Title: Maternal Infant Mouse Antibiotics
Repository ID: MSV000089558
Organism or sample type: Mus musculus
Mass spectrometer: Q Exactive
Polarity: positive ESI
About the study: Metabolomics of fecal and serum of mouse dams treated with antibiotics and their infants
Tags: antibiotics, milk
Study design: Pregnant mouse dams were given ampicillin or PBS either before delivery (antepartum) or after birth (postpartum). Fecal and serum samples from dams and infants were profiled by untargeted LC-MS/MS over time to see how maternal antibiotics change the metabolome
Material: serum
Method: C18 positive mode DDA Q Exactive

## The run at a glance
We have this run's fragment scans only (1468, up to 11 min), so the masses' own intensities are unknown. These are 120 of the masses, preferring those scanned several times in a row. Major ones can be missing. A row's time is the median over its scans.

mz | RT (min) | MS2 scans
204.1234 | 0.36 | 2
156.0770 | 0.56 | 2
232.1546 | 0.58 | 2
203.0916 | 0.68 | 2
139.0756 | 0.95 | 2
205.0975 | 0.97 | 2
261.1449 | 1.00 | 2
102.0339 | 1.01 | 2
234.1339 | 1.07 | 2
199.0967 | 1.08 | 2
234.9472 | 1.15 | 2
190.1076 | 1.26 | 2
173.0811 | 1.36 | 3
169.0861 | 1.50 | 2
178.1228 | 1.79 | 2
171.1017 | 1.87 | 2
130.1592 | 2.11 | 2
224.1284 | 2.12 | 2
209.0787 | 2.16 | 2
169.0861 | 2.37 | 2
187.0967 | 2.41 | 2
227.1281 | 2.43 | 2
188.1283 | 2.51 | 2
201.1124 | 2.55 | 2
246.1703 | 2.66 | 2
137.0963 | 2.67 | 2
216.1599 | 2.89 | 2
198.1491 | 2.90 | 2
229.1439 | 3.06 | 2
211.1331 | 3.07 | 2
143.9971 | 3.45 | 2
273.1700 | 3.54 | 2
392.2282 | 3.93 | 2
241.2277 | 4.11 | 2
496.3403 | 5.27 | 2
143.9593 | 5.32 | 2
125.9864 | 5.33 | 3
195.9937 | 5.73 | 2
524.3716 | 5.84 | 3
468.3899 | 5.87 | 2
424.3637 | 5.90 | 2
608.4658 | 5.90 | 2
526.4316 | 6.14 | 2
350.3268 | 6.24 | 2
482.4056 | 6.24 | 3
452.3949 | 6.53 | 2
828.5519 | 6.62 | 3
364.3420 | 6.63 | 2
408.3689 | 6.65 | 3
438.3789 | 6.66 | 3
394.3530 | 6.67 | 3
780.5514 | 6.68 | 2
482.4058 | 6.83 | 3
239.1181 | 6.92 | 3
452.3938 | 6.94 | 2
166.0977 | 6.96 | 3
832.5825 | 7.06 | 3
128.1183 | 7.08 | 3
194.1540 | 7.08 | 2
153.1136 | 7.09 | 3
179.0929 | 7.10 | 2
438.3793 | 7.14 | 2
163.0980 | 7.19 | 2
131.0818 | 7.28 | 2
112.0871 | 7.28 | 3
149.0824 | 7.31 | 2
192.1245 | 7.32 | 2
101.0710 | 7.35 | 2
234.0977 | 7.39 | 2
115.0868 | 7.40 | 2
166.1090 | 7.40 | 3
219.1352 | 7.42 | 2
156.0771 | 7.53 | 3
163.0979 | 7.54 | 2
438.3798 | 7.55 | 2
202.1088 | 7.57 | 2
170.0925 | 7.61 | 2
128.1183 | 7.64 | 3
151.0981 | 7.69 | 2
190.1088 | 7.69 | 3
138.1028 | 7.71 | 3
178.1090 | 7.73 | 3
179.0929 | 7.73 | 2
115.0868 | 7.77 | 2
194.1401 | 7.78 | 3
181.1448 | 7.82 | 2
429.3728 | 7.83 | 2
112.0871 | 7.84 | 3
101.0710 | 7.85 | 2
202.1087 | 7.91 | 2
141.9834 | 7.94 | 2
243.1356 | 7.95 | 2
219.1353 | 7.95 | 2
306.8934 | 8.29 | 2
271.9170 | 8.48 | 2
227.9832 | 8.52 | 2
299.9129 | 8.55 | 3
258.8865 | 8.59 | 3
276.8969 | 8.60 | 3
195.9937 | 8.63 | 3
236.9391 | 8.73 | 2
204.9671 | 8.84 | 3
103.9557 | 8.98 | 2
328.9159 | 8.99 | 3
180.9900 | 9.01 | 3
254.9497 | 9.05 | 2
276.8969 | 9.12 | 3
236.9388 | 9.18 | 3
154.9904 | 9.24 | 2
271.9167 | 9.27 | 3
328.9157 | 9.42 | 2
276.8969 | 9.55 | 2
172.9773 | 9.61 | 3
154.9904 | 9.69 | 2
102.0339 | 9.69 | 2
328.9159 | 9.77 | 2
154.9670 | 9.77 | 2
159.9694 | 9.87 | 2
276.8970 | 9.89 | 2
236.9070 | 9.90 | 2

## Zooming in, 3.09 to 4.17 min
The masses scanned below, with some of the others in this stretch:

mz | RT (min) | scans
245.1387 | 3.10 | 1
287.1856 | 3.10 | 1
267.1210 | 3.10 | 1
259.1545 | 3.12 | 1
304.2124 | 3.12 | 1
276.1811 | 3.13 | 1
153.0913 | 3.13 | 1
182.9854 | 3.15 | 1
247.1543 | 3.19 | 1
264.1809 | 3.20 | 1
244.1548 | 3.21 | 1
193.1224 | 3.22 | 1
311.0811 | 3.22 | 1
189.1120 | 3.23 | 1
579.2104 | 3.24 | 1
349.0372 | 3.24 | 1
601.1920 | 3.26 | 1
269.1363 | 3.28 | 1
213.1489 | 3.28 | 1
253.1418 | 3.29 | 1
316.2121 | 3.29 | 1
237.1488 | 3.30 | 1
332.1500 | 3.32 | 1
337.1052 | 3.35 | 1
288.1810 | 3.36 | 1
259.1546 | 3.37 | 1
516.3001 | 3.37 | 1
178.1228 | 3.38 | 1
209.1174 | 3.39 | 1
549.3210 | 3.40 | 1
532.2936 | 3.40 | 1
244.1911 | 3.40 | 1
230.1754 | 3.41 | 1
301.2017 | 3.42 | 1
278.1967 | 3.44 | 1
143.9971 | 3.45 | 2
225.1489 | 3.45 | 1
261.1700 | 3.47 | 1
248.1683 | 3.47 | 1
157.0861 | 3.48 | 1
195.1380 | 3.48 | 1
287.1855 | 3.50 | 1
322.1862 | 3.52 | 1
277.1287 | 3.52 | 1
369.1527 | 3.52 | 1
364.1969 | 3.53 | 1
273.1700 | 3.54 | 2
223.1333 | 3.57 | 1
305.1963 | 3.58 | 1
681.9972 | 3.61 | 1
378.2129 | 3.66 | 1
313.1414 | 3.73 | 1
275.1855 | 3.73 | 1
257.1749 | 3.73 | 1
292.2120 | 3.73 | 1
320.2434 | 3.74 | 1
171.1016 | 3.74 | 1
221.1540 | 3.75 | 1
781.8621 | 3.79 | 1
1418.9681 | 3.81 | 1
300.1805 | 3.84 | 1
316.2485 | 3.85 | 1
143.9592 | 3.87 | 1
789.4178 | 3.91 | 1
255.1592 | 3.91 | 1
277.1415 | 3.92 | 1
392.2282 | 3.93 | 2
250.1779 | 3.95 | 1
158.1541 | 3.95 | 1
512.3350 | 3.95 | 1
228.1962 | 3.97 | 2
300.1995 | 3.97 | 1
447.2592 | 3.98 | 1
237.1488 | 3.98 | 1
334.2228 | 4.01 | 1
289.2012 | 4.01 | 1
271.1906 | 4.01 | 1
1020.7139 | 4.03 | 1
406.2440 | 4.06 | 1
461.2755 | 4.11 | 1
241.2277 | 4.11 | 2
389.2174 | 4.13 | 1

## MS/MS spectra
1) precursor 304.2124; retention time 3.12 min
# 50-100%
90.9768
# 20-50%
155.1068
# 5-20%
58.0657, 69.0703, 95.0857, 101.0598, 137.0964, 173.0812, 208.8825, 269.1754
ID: Ion formula probably C15H30NO5+. This ion alone may not settle the call.
Peaks: m/z 69.0703 C5H9+ | m/z 95.0857 C7H11+ | m/z 101.0598 C5H9O2+ | m/z 137.0964 C9H13O+ | m/z 155.1068 C9H15O2+ | m/z 173.0812 C8H13O4+ | m/z 269.1754 C15H25O4+ (loss of H2O + NH3)

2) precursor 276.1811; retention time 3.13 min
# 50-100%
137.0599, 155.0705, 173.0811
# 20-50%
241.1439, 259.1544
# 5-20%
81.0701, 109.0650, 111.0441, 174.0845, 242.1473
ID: Likely formula C13H22O5 ([M+NH4]+, ion C13H26NO5+).
Peaks: m/z 81.0701 C6H9+ | m/z 109.0650 C7H9O+ | m/z 111.0441 C6H7O2+ | m/z 137.0599 C8H9O2+ | m/z 173.0811 C8H13O4+ | m/z 241.1439 C13H21O4+ (loss of H2O + NH3) | m/z 259.1544 C13H23O5+ (loss of NH3)

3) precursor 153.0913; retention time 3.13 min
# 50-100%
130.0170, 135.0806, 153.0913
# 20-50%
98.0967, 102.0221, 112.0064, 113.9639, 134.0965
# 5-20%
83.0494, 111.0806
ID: Likely formula C9H12O2 ([M+H]+, ion C9H13O2+).

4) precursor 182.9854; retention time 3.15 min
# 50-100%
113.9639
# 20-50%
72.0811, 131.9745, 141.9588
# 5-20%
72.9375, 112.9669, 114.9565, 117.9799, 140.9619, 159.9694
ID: Reads as iron adduct ion (FeC5H7N2O2+).

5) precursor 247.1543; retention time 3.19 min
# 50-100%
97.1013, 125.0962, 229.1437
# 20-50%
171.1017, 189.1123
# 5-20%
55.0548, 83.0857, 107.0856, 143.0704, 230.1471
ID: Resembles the [M+H]+ spectrum of Azelaic acid (O=C(O)CCCCCCCC(=O)O, m/z 189.1121); the precursor differs by +C3H6O. (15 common, 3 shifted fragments) Ion C12H23O5+, neutral C12H22O5. The formula is firmer than the structure.
Peaks: m/z 55.0548 C4H7+ | m/z 83.0857 C6H11+ | m/z 97.1013 C7H13+ | m/z 107.0856 C8H11+ | m/z 125.0962 C8H13O+ | m/z 171.1017 C9H15O3+ (loss of C3H8O2) | m/z 229.1437 C12H21O4+ (loss of H2O)

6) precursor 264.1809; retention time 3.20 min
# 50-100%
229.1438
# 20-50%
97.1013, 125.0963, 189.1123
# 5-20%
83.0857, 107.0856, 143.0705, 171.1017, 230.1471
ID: Comes out with scan 5, and together they fit one molecule, C12H22O5, as [M+H]+ there and [M+NH4]+ here. Tentatively 9-(3-hydroxypropoxy)-9-oxononanoic acid, O=C(O)CCCCCCCC(=O)OCCCO or a related isomer (C12H22O5, [M+NH4]+).
Possible structures for C12H22O5 [M+NH4]+ (probability): 9-(3-hydroxypropoxy)-9-oxononanoic acid, O=C(O)CCCCCCCC(=O)OCCCO (0.31) | 9-(2-hydroxypropoxy)-9-oxononanoic acid, CC(O)COC(=O)CCCCCCCC(=O)O (0.19) | none of these (0.50)
Peaks: m/z 83.0857 C6H11+ | m/z 97.1013 C7H13+ | m/z 107.0856 C8H11+ | m/z 125.0963 C8H13O+ | m/z 143.0705 C7H11O3+ | m/z 171.1017 C9H15O3+ | m/z 189.1123 C9H17O4+ (loss of C3H9NO) | m/z 229.1438 C12H21O4+ (loss of H2O + NH3)

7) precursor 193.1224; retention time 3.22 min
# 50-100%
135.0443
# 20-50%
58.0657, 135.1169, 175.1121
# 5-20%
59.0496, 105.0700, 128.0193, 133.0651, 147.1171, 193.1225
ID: Likely formula C12H16O2 ([M+H]+, ion C12H17O2+).
Peaks: m/z 59.0496 C3H7O+ | m/z 105.0700 C8H9+ (loss of C4H8O2) | m/z 133.0651 C9H9O+ (loss of C3H8O) | m/z 135.0443 C8H7O2+ (loss of C4H10) | m/z 135.1169 C10H15+ (loss of C2H2O2) | m/z 147.1171 C11H15+ (loss of CH2O2) | m/z 175.1121 C12H15O+ (loss of H2O) | m/z 193.1225 C12H17O2+ precursor

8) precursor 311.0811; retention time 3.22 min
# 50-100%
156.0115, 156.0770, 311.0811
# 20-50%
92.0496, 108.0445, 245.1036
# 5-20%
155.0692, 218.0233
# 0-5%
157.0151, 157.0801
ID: [M+H]+, C12H14N4O4S, c1cc(N)ccc1S(=O)(=O)Nc1cc(OC)nc(OC)n1, Sulfadimethoxine [level 2] Ambiguous: Sulfadoxine (COc1ncnc(NS(=O)(=O)c2ccc(N)cc2)c1OC) fits too.
Peaks: m/z 92.0496 C6H6N+ | m/z 108.0445 C6H6NO+ | m/z 156.0115 C6H6NO2S+ | m/z 156.0770 C6H10N3O2+ | m/z 218.0233 C6H8N3O4S+ (loss of C6H7N) | m/z 245.1036 C12H13N4O2+ (loss of H2O2S) | m/z 311.0811 C12H15N4O4S+ precursor

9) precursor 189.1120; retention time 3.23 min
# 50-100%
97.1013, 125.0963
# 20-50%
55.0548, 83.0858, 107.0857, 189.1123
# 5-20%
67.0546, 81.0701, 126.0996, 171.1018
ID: [M+H]+ of Azelaic acid (C9H16O4); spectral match. O=C(O)CCCCCCCC(=O)O Shorthand FA 9:1;O2.
Peaks: m/z 55.0548 C4H7+ | m/z 67.0546 C5H7+ | m/z 81.0701 C6H9+ | m/z 83.0858 C6H11+ | m/z 97.1013 C7H13+ (loss of C2H4O4) | m/z 107.0857 C8H11+ | m/z 125.0963 C8H13O+ (loss of CH2O2 + H2O) | m/z 171.1018 C9H15O3+ (loss of H2O) | m/z 189.1123 C9H17O4+ precursor

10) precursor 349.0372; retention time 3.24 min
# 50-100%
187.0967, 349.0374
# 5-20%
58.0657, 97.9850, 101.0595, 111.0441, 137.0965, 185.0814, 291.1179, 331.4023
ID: Appears at about the same time as scan 8, and the two masses fit one molecule, C12H14N4O4S, as [M+H]+ there and [M+K]+ here. So this ion is probably C12H14KN4O4S+.

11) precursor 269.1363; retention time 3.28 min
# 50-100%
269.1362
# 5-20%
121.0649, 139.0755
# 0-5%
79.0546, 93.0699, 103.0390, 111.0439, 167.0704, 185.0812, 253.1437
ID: Comes out with scan 6, and together they fit one molecule, C12H22O5, as [M+NH4]+ there and [M+Na]+ here. So this ion is probably C12H22NaO5+.
Peaks: m/z 79.0546 C6H7+ | m/z 93.0699 C7H9+ | m/z 103.0390 C4H7O3+ | m/z 111.0439 C6H7O2+ | m/z 121.0649 C8H9O+ | m/z 139.0755 C8H11O2+ | m/z 167.0704 C9H11O3+ | m/z 185.0812 C9H13O4+ | m/z 269.1362 C12H22NaO5+ precursor

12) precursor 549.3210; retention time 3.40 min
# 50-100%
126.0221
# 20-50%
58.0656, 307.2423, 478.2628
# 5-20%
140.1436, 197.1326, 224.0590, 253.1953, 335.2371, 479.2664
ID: Likely formula C26H45NO8S ([M+NH4]+, ion C26H49N2O8S+). Likely class: Steroids and steroid derivatives.
Peaks: m/z 58.0656 C3H8N+ | m/z 126.0221 C2H8NO3S+ | m/z 140.1436 C9H18N+ | m/z 197.1326 C15H17+ | m/z 224.0590 C7H14NO5S+ | m/z 253.1953 C19H25+ | m/z 478.2628 C26H40NO5S+

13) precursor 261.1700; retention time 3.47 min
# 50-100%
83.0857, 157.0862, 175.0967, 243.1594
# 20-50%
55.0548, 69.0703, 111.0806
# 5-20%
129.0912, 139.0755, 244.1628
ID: Likely formula C13H24O5 ([M+H]+, ion C13H25O5+).
Possible structures for C13H24O5 [M+H]+ (probability): CC(C)(CO)COC(=O)CCCCCCC(=O)O (in silico) (0.12) | 8-(5-hydroxypentoxy)-8-oxooctanoic acid, O=C(O)CCCCCCC(=O)OCCCCCO (0.06) | none of these (0.82)
Peaks: m/z 55.0548 C4H7+ | m/z 69.0703 C5H9+ | m/z 83.0857 C6H11+ | m/z 111.0806 C7H11O+ | m/z 129.0912 C7H13O2+ | m/z 139.0755 C8H11O2+ | m/z 157.0862 C8H13O3+ | m/z 175.0967 C8H15O4+ (loss of C5H10O) | m/z 243.1594 C13H23O4+ (loss of H2O)

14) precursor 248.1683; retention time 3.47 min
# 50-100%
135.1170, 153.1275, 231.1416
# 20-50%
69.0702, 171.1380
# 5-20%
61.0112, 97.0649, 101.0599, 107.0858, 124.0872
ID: The ion is C12H26NO2S+.
Peaks: m/z 61.0112 C2H5S+ | m/z 69.0702 C5H9+ | m/z 97.0649 C6H9O+ | m/z 101.0599 C5H9O2+ | m/z 107.0858 C8H11+ | m/z 135.1170 C10H15+ | m/z 153.1275 C10H17O+ | m/z 171.1380 C10H19O2+ (loss of C2H7NS) | m/z 231.1416 C12H23O2S+ (loss of NH3)

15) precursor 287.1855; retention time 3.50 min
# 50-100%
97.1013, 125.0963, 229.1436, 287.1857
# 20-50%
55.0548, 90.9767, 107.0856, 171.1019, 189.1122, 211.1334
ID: Ion formula probably C15H27O5+.
Peaks: m/z 55.0548 C4H7+ | m/z 97.1013 C7H13+ | m/z 107.0856 C8H11+ | m/z 125.0963 C8H13O+ | m/z 171.1019 C9H15O3+ | m/z 189.1122 C9H17O4+ (loss of C6H10O) | m/z 211.1334 C12H19O3+ (loss of C3H8O2) | m/z 229.1436 C12H21O4+ (loss of C3H6O) | m/z 287.1857 C15H27O5+ precursor

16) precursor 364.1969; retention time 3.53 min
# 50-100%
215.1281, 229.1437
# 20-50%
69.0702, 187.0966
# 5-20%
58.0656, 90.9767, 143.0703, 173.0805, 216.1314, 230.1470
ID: Likely formula C16H26O8 ([M+NH4]+, ion C16H30NO8+).
Peaks: m/z 69.0702 C5H9+ | m/z 143.0703 C7H11O3+ | m/z 173.0805 C8H13O4+ | m/z 187.0966 C9H15O4+ | m/z 215.1281 C11H19O4+ | m/z 229.1437 C12H21O4+

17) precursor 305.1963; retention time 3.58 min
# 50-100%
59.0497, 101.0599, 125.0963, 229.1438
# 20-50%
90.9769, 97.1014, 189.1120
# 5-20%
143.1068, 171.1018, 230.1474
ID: Likely formula C15H28O6 ([M+H]+, ion C15H29O6+).
Possible structures for C15H28O6 [M+H]+ (probability): 9-[2-(2-hydroxypropoxy)propoxy]-9-oxononanoic acid, CC(O)COC(C)COC(=O)CCCCCCCC(=O)O (0.05) | bis(3-hydroxypropyl) nonanedioate, O=C(CCCCCCCC(=O)OCCCO)OCCCO (0.04) | bis(2-hydroxypropyl) nonanedioate, CC(O)COC(=O)CCCCCCCC(=O)OCC(C)O (0.03) | none of these (0.88)
Peaks: m/z 59.0497 C3H7O+ | m/z 97.1014 C7H13+ | m/z 101.0599 C5H9O2+ | m/z 125.0963 C8H13O+ | m/z 143.1068 C8H15O2+ | m/z 171.1018 C9H15O3+ | m/z 189.1120 C9H17O4+ | m/z 229.1438 C12H21O4+ (loss of C3H8O2)

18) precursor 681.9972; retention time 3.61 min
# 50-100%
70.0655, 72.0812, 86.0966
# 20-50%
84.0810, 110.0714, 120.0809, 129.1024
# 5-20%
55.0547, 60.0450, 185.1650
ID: By mass alone: 129.1024 C6H13N2O+, 120.0809 C8H10N+, 110.0714 C5H8N3+, 86.0966 C5H12N+, 84.0810 C5H10N+, 72.0812 C4H10N+, 70.0655 C4H8N+, 60.0450 C2H6NO+, 55.0547 C4H7+.

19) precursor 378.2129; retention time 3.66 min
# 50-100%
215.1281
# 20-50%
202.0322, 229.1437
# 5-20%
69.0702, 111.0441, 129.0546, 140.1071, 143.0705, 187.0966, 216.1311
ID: Likely formula C17H28O8 ([M+NH4]+, ion C17H32NO8+).
Peaks: m/z 69.0702 C5H9+ | m/z 111.0441 C6H7O2+ | m/z 129.0546 C6H9O3+ | m/z 143.0705 C7H11O3+ | m/z 187.0966 C9H15O4+ | m/z 215.1281 C11H19O4+ | m/z 229.1437 C12H21O4+

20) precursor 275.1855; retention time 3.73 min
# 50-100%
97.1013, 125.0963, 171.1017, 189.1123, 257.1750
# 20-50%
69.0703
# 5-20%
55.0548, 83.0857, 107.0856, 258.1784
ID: Likely formula C14H26O5 ([M+H]+, ion C14H27O5+).
Peaks: m/z 55.0548 C4H7+ | m/z 69.0703 C5H9+ | m/z 83.0857 C6H11+ | m/z 97.1013 C7H13+ | m/z 107.0856 C8H11+ | m/z 125.0963 C8H13O+ | m/z 171.1017 C9H15O3+ | m/z 189.1123 C9H17O4+ (loss of C5H10O) | m/z 257.1750 C14H25O4+ (loss of H2O)

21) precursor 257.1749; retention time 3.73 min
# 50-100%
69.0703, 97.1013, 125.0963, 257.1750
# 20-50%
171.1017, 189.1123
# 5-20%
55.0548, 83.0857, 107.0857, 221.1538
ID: Appears at about the same time as scan 20, and together they fit one molecule, C14H26O5, as [M+H]+ there and [M+H-H2O]+ here. So this ion is probably C14H25O4+.
Peaks: m/z 55.0548 C4H7+ | m/z 69.0703 C5H9+ | m/z 83.0857 C6H11+ | m/z 97.1013 C7H13+ | m/z 107.0857 C8H11+ | m/z 125.0963 C8H13O+ | m/z 171.1017 C9H15O3+ (loss of C5H10O) | m/z 189.1123 C9H17O4+ (loss of C5H8) | m/z 221.1538 C14H21O2+ (loss of 2 H2O) | m/z 257.1750 C14H25O4+ precursor

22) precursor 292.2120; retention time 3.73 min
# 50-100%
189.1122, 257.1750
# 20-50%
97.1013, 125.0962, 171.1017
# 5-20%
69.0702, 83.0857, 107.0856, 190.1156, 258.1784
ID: Comes out with scan 20, and together they fit one molecule, C14H26O5, as [M+H]+ there and [M+NH4]+ here. [M+NH4]+ of C14H26O5; best candidate, uncertain: neopentyl glycol azelate, CC(C)(CO)COC(=O)CCCCCCCC(=O)O.
Possible structures for C14H26O5 [M+NH4]+ (probability): neopentyl glycol azelate, CC(C)(CO)COC(=O)CCCCCCCC(=O)O (0.54) | 9-(5-hydroxypentoxy)-9-oxononanoic acid, O=C(O)CCCCCCCC(=O)OCCCCCO (0.04) | none of these (0.42)
Peaks: m/z 69.0702 C5H9+ | m/z 83.0857 C6H11+ | m/z 97.1013 C7H13+ | m/z 107.0856 C8H11+ | m/z 125.0962 C8H13O+ | m/z 189.1122 C9H17O4+ | m/z 257.1750 C14H25O4+ (loss of H2O + NH3)

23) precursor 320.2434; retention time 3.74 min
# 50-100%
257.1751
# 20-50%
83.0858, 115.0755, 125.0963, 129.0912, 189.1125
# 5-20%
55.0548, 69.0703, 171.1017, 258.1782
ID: Likely formula C16H30O5 ([M+NH4]+, ion C16H34NO5+).
Possible structures for C16H30O5 [M+NH4]+ (probability): Gemcabene, CC(C)(CCCCOCCCCC(C)(C)C(=O)O)C(=O)O (0.14) | O=C(O)CCCCCCCC(=O)OCCCCCCCO (in silico) (0.07) | none of these (0.79)
Peaks: m/z 55.0548 C4H7+ | m/z 69.0703 C5H9+ | m/z 83.0858 C6H11+ | m/z 115.0755 C6H11O2+ | m/z 125.0963 C8H13O+ | m/z 129.0912 C7H13O2+ | m/z 171.1017 C9H15O3+ | m/z 189.1125 C9H17O4+ | m/z 257.1751 C14H25O4+

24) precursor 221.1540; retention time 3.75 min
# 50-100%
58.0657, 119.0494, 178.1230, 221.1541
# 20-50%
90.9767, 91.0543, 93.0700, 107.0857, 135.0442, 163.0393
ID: The ion is C14H21O2+.
Peaks: m/z 91.0543 C7H7+ | m/z 93.0700 C7H9+ | m/z 107.0857 C8H11+ | m/z 119.0494 C8H7O+ | m/z 135.0442 C8H7O2+ (loss of C6H14) | m/z 221.1541 C14H21O2+ precursor

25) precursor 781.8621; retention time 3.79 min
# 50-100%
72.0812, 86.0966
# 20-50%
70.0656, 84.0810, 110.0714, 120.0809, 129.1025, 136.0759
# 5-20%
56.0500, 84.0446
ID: By mass alone: 136.0759 C8H10NO+, 129.1025 C6H13N2O+, 120.0809 C8H10N+, 110.0714 C5H8N3+, 86.0966 C5H12N+, 84.0810 C5H10N+, 84.0446 C4H6NO+, 72.0812 C4H10N+, 70.0656 C4H8N+, 56.0500 C3H6N+.

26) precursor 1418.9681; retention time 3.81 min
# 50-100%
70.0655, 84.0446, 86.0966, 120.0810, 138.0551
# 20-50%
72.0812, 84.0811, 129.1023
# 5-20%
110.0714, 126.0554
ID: By mass alone: 138.0551 C7H8NO2+, 129.1023 C6H13N2O+, 126.0554 C6H8NO2+, 120.0810 C8H10N+, 110.0714 C5H8N3+, 86.0966 C5H12N+, 84.0811 C5H10N+, 84.0446 C4H6NO+, 72.0812 C4H10N+, 70.0655 C4H8N+.

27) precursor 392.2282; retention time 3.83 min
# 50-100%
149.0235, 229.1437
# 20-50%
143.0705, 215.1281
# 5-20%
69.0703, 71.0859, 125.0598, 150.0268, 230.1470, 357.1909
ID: Likely formula C18H30O8 ([M+NH4]+, ion C18H34NO8+).
Possible structures for C18H30O8 [M+NH4]+ (probability): CC(C)(COC(=O)CCCCCC(=O)O)COC(=O)CCCCC(=O)O (in silico) (0.17) | CC(CCOC(=O)CCCCC(=O)O)CCOC(=O)CCCCC(=O)O (0.03) | none of these (0.80)
Peaks: m/z 69.0703 C5H9+ | m/z 71.0859 C5H11+ | m/z 125.0598 C7H9O2+ | m/z 143.0705 C7H11O3+ | m/z 149.0235 C8H5O3+ | m/z 215.1281 C11H19O4+ | m/z 229.1437 C12H21O4+ | m/z 357.1909 C18H29O7+ (loss of H2O + NH3)

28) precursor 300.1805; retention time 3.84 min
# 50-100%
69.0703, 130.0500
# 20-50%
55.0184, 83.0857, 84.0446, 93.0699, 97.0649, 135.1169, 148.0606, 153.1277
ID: The ion is C15H26NO5+.
Peaks: m/z 55.0184 C3H3O+ | m/z 69.0703 C5H9+ | m/z 83.0857 C6H11+ | m/z 84.0446 C4H6NO+ | m/z 93.0699 C7H9+ | m/z 97.0649 C6H9O+ | m/z 130.0500 C5H8NO3+ | m/z 135.1169 C10H15+ | m/z 148.0606 C5H10NO4+ | m/z 153.1277 C10H17O+

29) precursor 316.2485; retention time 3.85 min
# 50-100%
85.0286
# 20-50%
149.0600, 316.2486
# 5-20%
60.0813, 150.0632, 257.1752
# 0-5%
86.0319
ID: Fragments are those of a acylcarnitine. Mass fits CAR 10:0, C17H33NO4, as [M+H]+.
Peaks: m/z 60.0813 C3H10N+ | m/z 85.0286 C4H5O2+ | m/z 149.0600 C9H9O2+ | m/z 257.1752 C14H25O4+ (loss of C3H9N) | m/z 316.2486 C17H34NO4+ precursor

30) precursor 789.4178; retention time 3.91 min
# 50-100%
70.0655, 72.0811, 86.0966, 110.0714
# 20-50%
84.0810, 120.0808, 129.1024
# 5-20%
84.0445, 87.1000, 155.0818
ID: By mass alone: 155.0818 C7H11N2O2+, 129.1024 C6H13N2O+, 120.0808 C8H10N+, 110.0714 C5H8N3+, 86.0966 C5H12N+, 84.0810 C5H10N+, 84.0445 C4H6NO+, 72.0811 C4H10N+, 70.0655 C4H8N+.

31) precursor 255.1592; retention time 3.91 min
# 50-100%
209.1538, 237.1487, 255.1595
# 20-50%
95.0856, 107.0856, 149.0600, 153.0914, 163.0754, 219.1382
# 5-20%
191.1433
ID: Likely formula C14H22O4 ([M+H]+, ion C14H23O4+).
Possible structures for C14H22O4 [M+H]+ (probability): 4-methyl-2-octyl-5-oxo-2H-furan-3-carboxylic acid, CCCCCCCCC1OC(=O)C(C)=C1C(=O)O (0.19) | none of these (0.81)
Peaks: m/z 95.0856 C7H11+ | m/z 107.0856 C8H11+ | m/z 153.0914 C9H13O2+ | m/z 191.1433 C13H19O+ (loss of CH2O2 + H2O) | m/z 209.1538 C13H21O2+ (loss of CH2O2) | m/z 219.1382 C14H19O2+ (loss of 2 H2O) | m/z 237.1487 C14H21O3+ (loss of H2O) | m/z 255.1595 C14H23O4+ precursor

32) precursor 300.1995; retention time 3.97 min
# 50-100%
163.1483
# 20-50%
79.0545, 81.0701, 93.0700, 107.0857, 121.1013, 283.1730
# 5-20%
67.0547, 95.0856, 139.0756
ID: The ion is C16H30NO2S+.
Peaks: m/z 67.0547 C5H7+ | m/z 79.0545 C6H7+ | m/z 81.0701 C6H9+ | m/z 93.0700 C7H9+ | m/z 95.0856 C7H11+ | m/z 107.0857 C8H11+ | m/z 121.1013 C9H13+ | m/z 139.0756 C8H11O2+ | m/z 163.1483 C12H19+ | m/z 283.1730 C16H27O2S+ (loss of NH3)

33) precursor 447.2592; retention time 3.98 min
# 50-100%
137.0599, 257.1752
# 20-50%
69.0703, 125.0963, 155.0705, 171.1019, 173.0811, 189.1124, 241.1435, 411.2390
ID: Likely formula C22H38O9 ([M+H]+, ion C22H39O9+).
Peaks: m/z 69.0703 C5H9+ | m/z 125.0963 C8H13O+ | m/z 137.0599 C8H9O2+ | m/z 155.0705 C8H11O3+ | m/z 171.1019 C9H15O3+ | m/z 173.0811 C8H13O4+ | m/z 189.1124 C9H17O4+ | m/z 241.1435 C13H21O4+ | m/z 257.1752 C14H25O4+ | m/z 411.2390 C22H35O7+ (loss of 2 H2O)

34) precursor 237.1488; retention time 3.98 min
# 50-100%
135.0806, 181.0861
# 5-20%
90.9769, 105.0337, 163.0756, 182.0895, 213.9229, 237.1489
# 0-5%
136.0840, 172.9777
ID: Likely formula C14H20O3 ([M+H]+, ion C14H21O3+).
Peaks: m/z 105.0337 C7H5O+ | m/z 135.0806 C9H11O+ | m/z 163.0756 C10H11O2+ (loss of C4H10O) | m/z 181.0861 C10H13O3+ (loss of C4H8) | m/z 237.1489 C14H21O3+ precursor

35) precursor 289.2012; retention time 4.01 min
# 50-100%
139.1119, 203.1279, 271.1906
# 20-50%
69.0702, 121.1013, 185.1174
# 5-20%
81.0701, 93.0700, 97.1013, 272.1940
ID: [M+H]+ of C15H28O5; best candidate, uncertain: neopentyl glycol sebacate, CC(C)(CO)COC(=O)CCCCCCCCC(=O)O.
Possible structures for C15H28O5 [M+H]+ (probability): neopentyl glycol sebacate, CC(C)(CO)COC(=O)CCCCCCCCC(=O)O (0.51) | 10-(5-hydroxypentoxy)-10-oxodecanoic acid, O=C(O)CCCCCCCCC(=O)OCCCCCO (0.04) | 10-(4-hydroxypentoxy)-10-oxodecanoic acid, CC(O)CCCOC(=O)CCCCCCCCC(=O)O (0.04) | none of these (0.41)
Peaks: m/z 69.0702 C5H9+ | m/z 81.0701 C6H9+ | m/z 93.0700 C7H9+ | m/z 97.1013 C7H13+ | m/z 121.1013 C9H13+ | m/z 139.1119 C9H15O+ | m/z 185.1174 C10H17O3+ | m/z 203.1279 C10H19O4+ (loss of C5H10O) | m/z 271.1906 C15H27O4+ (loss of H2O)

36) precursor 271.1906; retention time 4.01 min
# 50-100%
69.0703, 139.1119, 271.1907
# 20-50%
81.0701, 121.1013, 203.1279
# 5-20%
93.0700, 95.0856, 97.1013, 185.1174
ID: Elutes with scan 35, and together they fit one molecule, C15H28O5, as [M+H]+ there and [M+H-H2O]+ here. That would make the ion C15H27O4+.
Peaks: m/z 69.0703 C5H9+ | m/z 81.0701 C6H9+ | m/z 93.0700 C7H9+ | m/z 95.0856 C7H11+ | m/z 97.1013 C7H13+ | m/z 121.1013 C9H13+ | m/z 139.1119 C9H15O+ | m/z 185.1174 C10H17O3+ (loss of C5H10O) | m/z 203.1279 C10H19O4+ (loss of C5H8) | m/z 271.1907 C15H27O4+ precursor

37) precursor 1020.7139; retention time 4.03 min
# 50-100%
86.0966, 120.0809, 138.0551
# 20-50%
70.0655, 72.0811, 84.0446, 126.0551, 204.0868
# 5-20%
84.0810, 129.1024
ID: By mass alone: 138.0551 C7H8NO2+, 129.1024 C6H13N2O+, 126.0551 C6H8NO2+, 120.0809 C8H10N+, 86.0966 C5H12N+, 84.0810 C5H10N+, 84.0446 C4H6NO+, 72.0811 C4H10N+, 70.0655 C4H8N+.

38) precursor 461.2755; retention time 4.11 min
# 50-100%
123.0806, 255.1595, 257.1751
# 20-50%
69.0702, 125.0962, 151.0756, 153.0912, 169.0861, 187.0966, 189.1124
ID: Likely formula C23H40O9 ([M+H]+, ion C23H41O9+).
Peaks: m/z 69.0702 C5H9+ | m/z 123.0806 C8H11O+ | m/z 125.0962 C8H13O+ | m/z 151.0756 C9H11O2+ | m/z 153.0912 C9H13O2+ | m/z 169.0861 C9H13O3+ | m/z 187.0966 C9H15O4+ | m/z 189.1124 C9H17O4+ | m/z 255.1595 C14H23O4+ | m/z 257.1751 C14H25O4+

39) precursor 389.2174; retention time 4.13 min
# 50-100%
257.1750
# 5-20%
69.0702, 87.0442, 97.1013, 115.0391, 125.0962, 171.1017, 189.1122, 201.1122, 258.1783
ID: Likely formula C19H32O8 ([M+H]+, ion C19H33O8+). Likely class: Fatty Acyls.
Possible structures for C19H32O8 [M+H]+ (probability): CC(C)(COC(=O)CCCCCCCC(=O)O)COC(=O)CCCC(=O)O (in silico) (0.17) | none of these (0.83)
Peaks: m/z 69.0702 C5H9+ | m/z 87.0442 C4H7O2+ | m/z 97.1013 C7H13+ | m/z 115.0391 C5H7O3+ | m/z 125.0962 C8H13O+ | m/z 171.1017 C9H15O3+ | m/z 189.1122 C9H17O4+ | m/z 201.1122 C10H17O4+ | m/z 257.1750 C14H25O4+

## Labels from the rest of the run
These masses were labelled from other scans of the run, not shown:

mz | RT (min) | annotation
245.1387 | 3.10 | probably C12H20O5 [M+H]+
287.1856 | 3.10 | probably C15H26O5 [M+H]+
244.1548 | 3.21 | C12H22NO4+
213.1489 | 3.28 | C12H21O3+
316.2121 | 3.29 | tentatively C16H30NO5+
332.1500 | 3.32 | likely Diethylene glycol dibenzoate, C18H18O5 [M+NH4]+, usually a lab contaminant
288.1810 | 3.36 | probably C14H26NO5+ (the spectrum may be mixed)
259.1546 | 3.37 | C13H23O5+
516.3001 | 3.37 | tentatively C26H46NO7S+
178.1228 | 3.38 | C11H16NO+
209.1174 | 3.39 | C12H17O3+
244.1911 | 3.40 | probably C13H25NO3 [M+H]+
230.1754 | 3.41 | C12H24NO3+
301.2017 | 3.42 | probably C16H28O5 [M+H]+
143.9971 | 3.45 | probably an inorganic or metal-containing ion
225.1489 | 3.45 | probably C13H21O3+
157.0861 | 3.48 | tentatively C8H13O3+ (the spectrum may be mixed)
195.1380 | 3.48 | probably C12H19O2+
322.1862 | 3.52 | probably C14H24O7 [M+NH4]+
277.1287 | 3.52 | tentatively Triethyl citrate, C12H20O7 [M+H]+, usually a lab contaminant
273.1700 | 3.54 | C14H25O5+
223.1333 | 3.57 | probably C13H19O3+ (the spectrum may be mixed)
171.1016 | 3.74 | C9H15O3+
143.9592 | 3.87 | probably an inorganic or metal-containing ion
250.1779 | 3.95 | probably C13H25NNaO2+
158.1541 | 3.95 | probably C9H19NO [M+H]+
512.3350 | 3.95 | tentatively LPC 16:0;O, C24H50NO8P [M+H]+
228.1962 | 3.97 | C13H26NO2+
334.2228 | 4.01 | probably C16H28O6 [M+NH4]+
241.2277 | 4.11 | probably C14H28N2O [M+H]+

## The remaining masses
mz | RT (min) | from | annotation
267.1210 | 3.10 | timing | probably [M+Na]+ of the molecule that gives 245.1387 (C12H20O5)
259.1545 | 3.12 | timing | probably [M+H]+ of the molecule that gives 276.1811 (C13H22O5)
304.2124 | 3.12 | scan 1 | tentatively C15H30NO5+
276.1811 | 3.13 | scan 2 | probably C13H22O5 [M+NH4]+
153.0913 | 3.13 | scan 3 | probably C9H12O2 [M+H]+
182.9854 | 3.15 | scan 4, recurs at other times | probably an iron adduct ion (perhaps background, or a peak's tail)
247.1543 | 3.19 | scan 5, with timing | probably [M+H]+ of the molecule that gives 264.1809 (tentatively 9-(3-hydroxypropoxy)-9-oxononanoic acid or an isomer), usually a lab contaminant
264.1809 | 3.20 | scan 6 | tentatively 9-(3-hydroxypropoxy)-9-oxononanoic acid or an isomer, C12H22O5 [M+NH4]+, usually a lab contaminant
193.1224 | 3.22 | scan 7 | probably C12H16O2 [M+H]+
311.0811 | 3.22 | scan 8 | putatively Sulfadimethoxine or an isomer, C12H14N4O4S [M+H]+, often an added standard
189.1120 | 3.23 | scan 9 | putatively Azelaic acid, C9H16O4 [M+H]+
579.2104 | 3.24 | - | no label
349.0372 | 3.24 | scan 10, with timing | probably [M+K]+ of the molecule that gives 311.0811 (putatively Sulfadimethoxine or an isomer), often an added standard
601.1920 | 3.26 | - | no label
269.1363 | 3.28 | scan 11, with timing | probably [M+Na]+ of the molecule that gives 264.1809 (tentatively 9-(3-hydroxypropoxy)-9-oxononanoic acid or an isomer), usually a lab contaminant
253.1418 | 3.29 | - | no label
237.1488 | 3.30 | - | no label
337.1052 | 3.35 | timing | probably [M+Na]+ of the molecule that gives 332.1500 (likely Diethylene glycol dibenzoate), usually a lab contaminant
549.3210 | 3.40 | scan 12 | probably C26H45NO8S [M+NH4]+
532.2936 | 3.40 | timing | probably [M+H]+ of the molecule that gives 549.3210 (C26H45NO8S)
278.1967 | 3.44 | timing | probably [M+NH4]+ of the molecule that gives 261.1700 (C13H24O5)
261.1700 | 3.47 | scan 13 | probably C13H24O5 [M+H]+
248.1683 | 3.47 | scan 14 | C12H26NO2S+
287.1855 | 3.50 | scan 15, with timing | probably [M+H-H2O]+ of the molecule that gives 305.1963 (C15H28O6)
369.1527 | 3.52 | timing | probably [M+Na]+ of the molecule that gives 364.1969 (C16H26O8)
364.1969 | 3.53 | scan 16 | probably C16H26O8 [M+NH4]+
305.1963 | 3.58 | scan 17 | probably C15H28O6 [M+H]+
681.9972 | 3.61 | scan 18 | no label
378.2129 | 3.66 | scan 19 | probably C17H28O8 [M+NH4]+
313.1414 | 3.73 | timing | probably [M+K]+ of the molecule that gives 292.2120 (tentatively neopentyl glycol azelate), usually a lab contaminant
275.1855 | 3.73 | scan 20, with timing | probably [M+H]+ of the molecule that gives 292.2120 (tentatively neopentyl glycol azelate), usually a lab contaminant
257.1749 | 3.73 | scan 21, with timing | probably [M+H-H2O]+ of the molecule that gives 292.2120 (tentatively neopentyl glycol azelate), usually a lab contaminant
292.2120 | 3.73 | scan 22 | tentatively neopentyl glycol azelate, C14H26O5 [M+NH4]+, usually a lab contaminant
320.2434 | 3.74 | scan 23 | probably C16H30O5 [M+NH4]+
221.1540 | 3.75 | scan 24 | C14H21O2+
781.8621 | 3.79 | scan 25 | no label
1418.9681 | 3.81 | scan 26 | no label
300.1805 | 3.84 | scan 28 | C15H26NO5+
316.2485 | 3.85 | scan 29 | CAR 10:0, C17H33NO4 [M+H]+
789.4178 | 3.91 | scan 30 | no label
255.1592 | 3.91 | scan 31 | probably C14H22O4 [M+H]+
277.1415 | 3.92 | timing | probably [M+Na]+ of the molecule that gives 255.1592 (C14H22O4)
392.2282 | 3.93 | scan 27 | probably C18H30O8 [M+NH4]+
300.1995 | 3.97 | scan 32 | C16H30NO2S+
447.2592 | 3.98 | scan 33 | probably C22H38O9 [M+H]+
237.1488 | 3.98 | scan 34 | probably C14H20O3 [M+H]+
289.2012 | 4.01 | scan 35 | tentatively neopentyl glycol sebacate, C15H28O5 [M+H]+, usually a lab contaminant
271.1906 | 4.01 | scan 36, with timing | probably [M+H-H2O]+ of the molecule that gives 289.2012 (tentatively neopentyl glycol sebacate), usually a lab contaminant
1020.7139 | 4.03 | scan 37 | no label
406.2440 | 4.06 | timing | probably [M+NH4]+ of the molecule that gives 389.2174 (C19H32O8)
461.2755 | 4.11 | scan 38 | probably C23H40O9 [M+H]+
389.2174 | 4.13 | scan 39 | probably C19H32O8 [M+H]+

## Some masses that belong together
- At 3.10 min, 2 masses probably come from one molecule, C12H20O5: 245.1387 [M+H]+ and 267.1210 [M+Na]+.
- At 3.13 min, 2 masses probably come from one molecule, C13H22O5: 276.1811 [M+NH4]+ and 259.1545 [M+H]+.
- At 3.20 min, 3 masses probably come from one molecule, tentatively 9-(3-hydroxypropoxy)-9-oxononanoic acid or an isomer (C12H22O5), usually a lab contaminant: 264.1809 [M+NH4]+, 247.1543 [M+H]+ and 269.1363 [M+Na]+.
- At 3.22 min, 2 masses probably come from one molecule, putatively Sulfadimethoxine or an isomer (C12H14N4O4S), often an added standard: 311.0811 [M+H]+ and 349.0372 [M+K]+.
- At 3.32 min, 2 masses probably come from one molecule, likely Diethylene glycol dibenzoate (C18H18O5), usually a lab contaminant: 332.1500 [M+NH4]+ and 337.1052 [M+Na]+.
- At 3.40 min, 2 masses probably come from one molecule, C26H45NO8S: 549.3210 [M+NH4]+ and 532.2936 [M+H]+.
- At 3.47 min, 2 masses probably come from one molecule, C13H24O5: 261.1700 [M+H]+ and 278.1967 [M+NH4]+.
- At 3.53 min, 2 masses probably come from one molecule, C16H26O8: 364.1969 [M+NH4]+ and 369.1527 [M+Na]+.
- At 3.58 min, 2 masses probably come from one molecule, C15H28O6: 305.1963 [M+H]+ and 287.1855 [M+H-H2O]+.
- At 3.73 min, 4 masses probably come from one molecule, tentatively neopentyl glycol azelate (C14H26O5), usually a lab contaminant: 292.2120 [M+NH4]+, 275.1855 [M+H]+, 313.1414 [M+K]+ and 257.1749 [M+H-H2O]+.
- At 3.91 min, 2 masses probably come from one molecule, C14H22O4: 255.1592 [M+H]+ and 277.1415 [M+Na]+.
- At 4.01 min, 2 masses probably come from one molecule, tentatively neopentyl glycol sebacate (C15H28O5), usually a lab contaminant: 289.2012 [M+H]+ and 271.1906 [M+H-H2O]+.
- At 4.13 min, 2 masses probably come from one molecule, C19H32O8: 389.2174 [M+H]+ and 406.2440 [M+NH4]+.